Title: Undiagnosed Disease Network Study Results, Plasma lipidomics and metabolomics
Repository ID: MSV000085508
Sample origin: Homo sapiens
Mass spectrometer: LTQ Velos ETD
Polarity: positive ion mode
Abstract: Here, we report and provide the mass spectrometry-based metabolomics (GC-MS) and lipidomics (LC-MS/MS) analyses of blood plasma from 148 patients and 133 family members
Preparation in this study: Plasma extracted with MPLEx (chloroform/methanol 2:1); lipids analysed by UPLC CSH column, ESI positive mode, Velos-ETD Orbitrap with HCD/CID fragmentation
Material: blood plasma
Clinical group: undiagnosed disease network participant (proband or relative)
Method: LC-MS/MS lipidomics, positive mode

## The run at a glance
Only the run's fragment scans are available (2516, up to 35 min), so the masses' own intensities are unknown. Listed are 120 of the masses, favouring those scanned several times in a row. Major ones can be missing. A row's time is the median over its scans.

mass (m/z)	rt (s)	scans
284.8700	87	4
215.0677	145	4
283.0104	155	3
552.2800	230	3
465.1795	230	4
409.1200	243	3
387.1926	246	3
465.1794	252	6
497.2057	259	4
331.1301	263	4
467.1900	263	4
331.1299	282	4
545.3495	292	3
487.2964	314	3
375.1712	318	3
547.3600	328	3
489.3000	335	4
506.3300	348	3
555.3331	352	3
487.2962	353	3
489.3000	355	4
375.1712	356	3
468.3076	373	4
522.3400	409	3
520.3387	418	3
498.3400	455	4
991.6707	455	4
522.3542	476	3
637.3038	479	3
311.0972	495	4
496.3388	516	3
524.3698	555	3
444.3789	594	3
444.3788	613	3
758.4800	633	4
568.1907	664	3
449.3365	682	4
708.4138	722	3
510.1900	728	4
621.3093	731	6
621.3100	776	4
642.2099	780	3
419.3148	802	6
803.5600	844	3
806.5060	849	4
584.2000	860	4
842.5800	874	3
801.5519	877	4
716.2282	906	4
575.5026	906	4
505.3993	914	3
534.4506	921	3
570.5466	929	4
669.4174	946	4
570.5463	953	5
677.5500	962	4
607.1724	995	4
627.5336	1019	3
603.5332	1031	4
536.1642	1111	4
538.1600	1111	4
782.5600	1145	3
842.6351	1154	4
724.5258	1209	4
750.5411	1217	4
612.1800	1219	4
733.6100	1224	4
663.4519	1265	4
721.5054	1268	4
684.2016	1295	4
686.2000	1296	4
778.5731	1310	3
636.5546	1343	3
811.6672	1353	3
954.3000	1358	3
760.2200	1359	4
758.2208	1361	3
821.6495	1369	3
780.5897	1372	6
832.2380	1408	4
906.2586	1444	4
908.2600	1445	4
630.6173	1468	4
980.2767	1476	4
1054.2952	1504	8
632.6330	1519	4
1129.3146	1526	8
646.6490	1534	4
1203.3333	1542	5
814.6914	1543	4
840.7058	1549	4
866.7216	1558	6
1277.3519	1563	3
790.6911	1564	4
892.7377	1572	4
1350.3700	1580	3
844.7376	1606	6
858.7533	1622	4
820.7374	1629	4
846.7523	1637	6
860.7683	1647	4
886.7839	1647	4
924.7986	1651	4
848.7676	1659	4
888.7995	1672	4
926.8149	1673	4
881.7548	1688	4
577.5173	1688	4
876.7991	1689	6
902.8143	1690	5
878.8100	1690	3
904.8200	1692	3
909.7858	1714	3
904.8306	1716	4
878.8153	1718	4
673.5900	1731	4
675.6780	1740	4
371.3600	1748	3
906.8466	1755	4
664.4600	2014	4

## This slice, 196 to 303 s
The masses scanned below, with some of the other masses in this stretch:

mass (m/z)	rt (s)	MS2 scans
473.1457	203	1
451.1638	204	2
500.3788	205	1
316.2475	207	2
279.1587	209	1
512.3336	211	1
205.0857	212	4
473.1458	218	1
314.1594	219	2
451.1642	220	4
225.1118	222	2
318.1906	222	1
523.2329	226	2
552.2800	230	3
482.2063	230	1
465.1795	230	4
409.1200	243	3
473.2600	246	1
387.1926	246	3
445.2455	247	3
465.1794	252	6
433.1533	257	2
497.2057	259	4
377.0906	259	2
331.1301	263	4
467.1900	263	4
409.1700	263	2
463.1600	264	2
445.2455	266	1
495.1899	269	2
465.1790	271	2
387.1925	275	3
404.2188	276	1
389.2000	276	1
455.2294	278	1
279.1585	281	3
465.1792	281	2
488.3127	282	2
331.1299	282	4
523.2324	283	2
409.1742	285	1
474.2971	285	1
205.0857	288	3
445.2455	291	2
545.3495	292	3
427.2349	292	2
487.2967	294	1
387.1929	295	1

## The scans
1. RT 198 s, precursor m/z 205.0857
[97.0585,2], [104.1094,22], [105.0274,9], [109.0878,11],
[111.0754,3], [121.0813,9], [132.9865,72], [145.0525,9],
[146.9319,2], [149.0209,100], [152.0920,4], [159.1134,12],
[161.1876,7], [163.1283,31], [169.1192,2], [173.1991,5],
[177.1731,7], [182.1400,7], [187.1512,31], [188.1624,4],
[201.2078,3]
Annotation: Composition C12H13O3+; not identified further. A better scan would help confirm this. Much of the strong signal is not assigned to this ion.

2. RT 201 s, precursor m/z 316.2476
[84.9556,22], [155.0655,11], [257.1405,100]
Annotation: Ion formula probably C17H34NO4+. Much of the strong signal is not assigned to this ion.

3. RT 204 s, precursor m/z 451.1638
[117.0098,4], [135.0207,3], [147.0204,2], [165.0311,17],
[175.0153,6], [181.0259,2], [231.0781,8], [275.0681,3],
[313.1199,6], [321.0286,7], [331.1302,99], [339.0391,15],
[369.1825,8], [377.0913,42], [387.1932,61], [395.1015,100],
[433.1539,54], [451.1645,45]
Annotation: Losses from the precursor: H2O to 433.1539, C4H8 to 395.1015. Formula candidates: C19H33O8P2+ 0.63; C24H29NaO5P+ 0.11. The first would be C19H32O8P2 as [M+H]+. Under C19H33O8P2+: fragments: 433.1539 C19H31O7P2+, 395.1015 C15H25O8P2+, 377.0913 C15H23O7P2+, 369.1825 C19H30O5P+, 339.0391 C11H17O8P2+, 321.0286 C11H15O7P2+, 313.1199 C15H22O5P+, 231.0781 C10H16O4P+, 175.0153 C6H8O4P+, 165.0311 C5H10O4P+. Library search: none.

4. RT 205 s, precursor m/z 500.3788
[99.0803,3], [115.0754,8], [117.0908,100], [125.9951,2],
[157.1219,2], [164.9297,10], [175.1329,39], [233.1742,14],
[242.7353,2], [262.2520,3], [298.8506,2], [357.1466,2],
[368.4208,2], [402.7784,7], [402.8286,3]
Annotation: Likely PPG (8), CC(O)COC(C)COC(C)COC(C)COC(C)COC(C)COC(C)COC(C)CO (C24H50O9, [M+NH4]+). Class: Organooxygen compounds.
Chance of each structure for C24H50O9 [M+NH4]+: PPG (8), CC(O)COC(C)COC(C)COC(C)COC(C)COC(C)COC(C)COC(C)CO (0.78) | something else (0.22)
Peak formulas, by exact mass: 115.0754 C6H11O2+ | 117.0908 C6H13O2+ | 175.1329 C9H19O3+ | 233.1742 C12H25O4+

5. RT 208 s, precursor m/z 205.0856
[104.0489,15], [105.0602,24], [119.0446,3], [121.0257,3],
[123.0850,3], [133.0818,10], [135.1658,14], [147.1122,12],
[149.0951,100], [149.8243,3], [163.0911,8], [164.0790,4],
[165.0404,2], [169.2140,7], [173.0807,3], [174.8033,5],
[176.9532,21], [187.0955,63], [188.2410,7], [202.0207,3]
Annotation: Ion formula probably C12H13O3+. A better scan would help confirm this. Much of the strong signal is not assigned to this ion.

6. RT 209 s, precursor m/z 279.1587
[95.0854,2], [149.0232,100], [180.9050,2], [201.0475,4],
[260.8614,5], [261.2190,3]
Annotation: C16H23O4+; most likely C16H22O4 as [M+H]+. No structure assigned. Class: Benzene and substituted derivatives.
Peak formulas, by exact mass: 149.0232 C8H5O3+

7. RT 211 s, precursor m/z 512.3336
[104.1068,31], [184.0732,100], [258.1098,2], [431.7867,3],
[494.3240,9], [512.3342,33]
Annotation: Tentatively the lipid LPC 16:0;O (C24H50NO8P, [M+H]+).
Peak formulas, by exact mass: 104.1068 C5H14NO+ | 184.0732 C5H15NO4P+ | 494.3240 C24H49NO7P+ | 512.3342 C24H51NO8P+ precursor

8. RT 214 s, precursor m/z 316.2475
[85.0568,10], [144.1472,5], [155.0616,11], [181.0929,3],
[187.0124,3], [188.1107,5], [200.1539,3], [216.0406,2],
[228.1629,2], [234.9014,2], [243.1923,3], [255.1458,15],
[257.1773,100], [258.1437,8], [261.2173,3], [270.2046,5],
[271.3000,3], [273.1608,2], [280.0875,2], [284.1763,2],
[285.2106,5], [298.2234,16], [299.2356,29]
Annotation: Ion formula probably C17H34NO4+.

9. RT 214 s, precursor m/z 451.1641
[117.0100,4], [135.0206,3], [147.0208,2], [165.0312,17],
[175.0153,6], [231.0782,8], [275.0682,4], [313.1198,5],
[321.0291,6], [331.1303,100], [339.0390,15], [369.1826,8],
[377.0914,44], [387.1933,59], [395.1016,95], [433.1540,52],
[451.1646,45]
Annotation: Losses from the precursor: H2O to 433.1540, C4H8 to 395.1016. Formula candidates: C19H33O8P2+ 0.40. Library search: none.

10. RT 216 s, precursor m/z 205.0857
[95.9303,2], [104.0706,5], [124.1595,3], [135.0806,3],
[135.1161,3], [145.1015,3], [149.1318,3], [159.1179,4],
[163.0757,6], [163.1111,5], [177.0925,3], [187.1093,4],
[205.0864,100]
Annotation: Ion formula probably C12H13O3+. A better scan would help confirm this.

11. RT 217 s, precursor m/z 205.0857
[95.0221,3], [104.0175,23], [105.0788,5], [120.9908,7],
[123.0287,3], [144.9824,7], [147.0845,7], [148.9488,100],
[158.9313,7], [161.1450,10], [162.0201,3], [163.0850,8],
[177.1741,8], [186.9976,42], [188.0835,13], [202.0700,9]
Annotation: Ion formula probably C12H13O3+. A better scan would help confirm this. Much of the strong signal is not assigned to this ion.

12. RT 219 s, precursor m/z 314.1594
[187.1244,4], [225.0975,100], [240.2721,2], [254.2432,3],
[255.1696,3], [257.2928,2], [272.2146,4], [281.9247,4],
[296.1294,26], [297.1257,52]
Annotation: Composition C15H24NO6+; not identified further. A better scan would help confirm this.

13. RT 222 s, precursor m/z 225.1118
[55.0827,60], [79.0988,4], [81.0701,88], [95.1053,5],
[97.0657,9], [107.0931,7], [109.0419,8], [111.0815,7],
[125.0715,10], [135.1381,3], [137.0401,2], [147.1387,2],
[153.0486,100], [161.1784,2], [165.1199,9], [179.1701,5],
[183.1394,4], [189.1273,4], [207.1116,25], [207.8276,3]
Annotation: Composition C12H17O4+; not identified further. A better scan would help confirm this. Much of the strong signal is not assigned to this ion.

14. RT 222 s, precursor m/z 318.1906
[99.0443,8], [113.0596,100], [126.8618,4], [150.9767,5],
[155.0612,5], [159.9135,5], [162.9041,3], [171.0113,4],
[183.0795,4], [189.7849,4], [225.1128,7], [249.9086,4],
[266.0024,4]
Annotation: Ion formula probably C15H28NO6+.
Peak formulas, by exact mass: 99.0443 C5H7O2+ | 113.0596 C6H9O2+ | 225.1128 C12H17O4+

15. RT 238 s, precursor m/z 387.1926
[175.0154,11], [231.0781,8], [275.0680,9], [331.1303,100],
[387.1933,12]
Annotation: Losses from the precursor: C4H8 to 331.1303. Formula candidates: C19H32O6P+ 0.50. Under C19H32O6P+: fragment formulas: 331.1303 C15H24O6P+, 275.0680 C11H16O6P+, 231.0781 C10H16O4P+, 175.0154 C6H8O4P+. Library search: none.

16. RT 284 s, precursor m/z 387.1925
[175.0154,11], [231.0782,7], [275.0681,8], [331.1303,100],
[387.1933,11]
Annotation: Losses from the precursor: C4H8 to 331.1303. Formula candidates: C19H32O6P+ 0.55. Under C19H32O6P+: peaks explained: 331.1303 C15H24O6P+, 275.0681 C11H16O6P+, 231.0782 C10H16O4P+, 175.0154 C6H8O4P+. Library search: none.

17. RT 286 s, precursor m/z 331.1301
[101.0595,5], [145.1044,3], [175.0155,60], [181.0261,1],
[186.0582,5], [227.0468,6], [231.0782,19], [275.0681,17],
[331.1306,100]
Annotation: Ion formula probably C15H24O6P+.
Chance of each structure for C15H23O6P [M+H]+: CCCCOP(=O)(OCC1(CO)COC1)Oc1ccccc1 (in silico) (0.15) | something else (0.85)
Peak formulas, by exact mass: 101.0595 C5H9O2+ | 175.0155 C6H8O4P+ | 227.0468 C10H12O4P+ | 231.0782 C10H16O4P+ | 275.0681 C11H16O6P+ | 331.1306 C15H24O6P+ precursor

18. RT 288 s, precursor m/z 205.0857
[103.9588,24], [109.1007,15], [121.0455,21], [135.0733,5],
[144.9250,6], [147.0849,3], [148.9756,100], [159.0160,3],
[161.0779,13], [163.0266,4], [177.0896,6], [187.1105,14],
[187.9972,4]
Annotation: Ion formula probably C12H13O3+. A better scan would help confirm this. Much of the strong signal is not assigned to this ion.

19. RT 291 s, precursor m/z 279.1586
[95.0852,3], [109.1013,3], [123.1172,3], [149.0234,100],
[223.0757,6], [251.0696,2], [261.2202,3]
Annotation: [M+H]+ of C16H22O4; a weak lead is Dibutyl phthalate, CCCCOC(=O)c1ccccc1C(=O)OCCCC or something close to it. Class: Benzene and substituted derivatives.
Peak formulas, by exact mass: 149.0234 C8H5O3+

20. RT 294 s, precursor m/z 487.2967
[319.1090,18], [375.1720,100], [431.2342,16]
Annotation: [M+H]+ of C29H43O4P; best candidate, uncertain: CC(C)(C)c1cc2c(c(C(C)(C)C)c1)OP(=O)(O)Oc1c(cc(C(C)(C)C)cc1C(C)(C)C)C2. Class: Organic phosphoric acids and derivatives.
Chance of each structure for C29H43O4P [M+H]+: CC(C)(C)c1cc2c(c(C(C)(C)C)c1)OP(=O)(O)Oc1c(cc(C(C)(C)C)cc1C(C)(C)C)C2 (0.54) | CC(C)(C)c1ccc2c(C(C)(C)C)c1Cc1c(C(C)(C)C)ccc(c1C(C)(C)C)OP(=O)(O)O2 (0.04) | COP1(=O)Oc2c(cc(C(C)(C)C)cc2C(C)(C)C)-c2cc(C(C)(C)C)cc(C(C)(C)C)c2O1 (0.04) | CC(C)(C)c1cc2c(c(C(C)(C)C)c1)Cc1c(cc(C(C)(C)C)cc1C(C)(C)C)OP(=O)(O)O2 (0.04) | something else (0.34)
Peak formulas, by exact mass: 319.1090 C17H20O4P+ | 375.1720 C21H28O4P+ | 431.2342 C25H36O4P+

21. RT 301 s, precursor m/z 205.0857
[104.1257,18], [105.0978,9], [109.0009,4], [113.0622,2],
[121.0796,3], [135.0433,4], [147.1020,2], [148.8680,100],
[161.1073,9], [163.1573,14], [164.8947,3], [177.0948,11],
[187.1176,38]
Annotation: Ion formula probably C12H13O3+. A better scan would help confirm this. Much of the strong signal is not assigned to this ion.

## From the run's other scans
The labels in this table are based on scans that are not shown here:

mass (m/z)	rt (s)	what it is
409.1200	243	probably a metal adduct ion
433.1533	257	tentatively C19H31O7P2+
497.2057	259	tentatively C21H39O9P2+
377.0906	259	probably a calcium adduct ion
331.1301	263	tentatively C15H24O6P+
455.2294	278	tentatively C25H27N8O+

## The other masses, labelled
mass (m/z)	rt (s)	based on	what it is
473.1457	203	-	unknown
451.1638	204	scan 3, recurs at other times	unknown (perhaps background, or a peak's tail)
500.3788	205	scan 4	likely PPG (8), C24H50O9 [M+NH4]+, usually a lab contaminant
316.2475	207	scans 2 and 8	tentatively C17H34NO4+ (the spectrum may be mixed)
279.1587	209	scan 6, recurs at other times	probably C16H22O4 [M+H]+ (perhaps background, or a peak's tail)
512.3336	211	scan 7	tentatively LPC 16:0;O, C24H50NO8P [M+H]+
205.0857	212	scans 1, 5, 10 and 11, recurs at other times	probably C12H13O3+ (the spectrum may be mixed) (perhaps background, or a peak's tail)
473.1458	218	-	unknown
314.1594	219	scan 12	probably C15H24NO6+
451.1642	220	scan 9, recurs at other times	unknown (perhaps background, or a peak's tail)
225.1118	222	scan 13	probably C12H17O4+ (the spectrum may be mixed)
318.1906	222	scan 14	tentatively C15H28NO6+
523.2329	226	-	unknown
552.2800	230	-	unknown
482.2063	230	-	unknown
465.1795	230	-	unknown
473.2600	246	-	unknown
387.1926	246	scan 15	unknown
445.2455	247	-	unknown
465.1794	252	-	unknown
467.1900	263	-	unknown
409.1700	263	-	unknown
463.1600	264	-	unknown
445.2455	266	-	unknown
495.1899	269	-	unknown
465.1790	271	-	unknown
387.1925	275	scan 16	unknown
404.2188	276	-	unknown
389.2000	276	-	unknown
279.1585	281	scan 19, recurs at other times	tentatively Dibutyl phthalate or an isomer, C16H22O4 [M+H]+, usually a lab contaminant (perhaps background, or a peak's tail)
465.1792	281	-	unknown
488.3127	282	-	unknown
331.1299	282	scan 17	tentatively C15H24O6P+
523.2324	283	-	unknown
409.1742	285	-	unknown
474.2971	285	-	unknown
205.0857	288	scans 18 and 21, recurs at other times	tentatively C12H13O3+ (the spectrum may be mixed) (perhaps background, or a peak's tail)
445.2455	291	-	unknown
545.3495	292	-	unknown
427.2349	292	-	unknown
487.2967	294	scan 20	tentatively CC(C)(C)c1cc2c(c(C(C)(C)C)c1)OP(=O)(O)Oc1c(cc(C(C)(C)C)cc1C(C)(C)C)C2, C29H43O4P [M+H]+, usually a lab contaminant
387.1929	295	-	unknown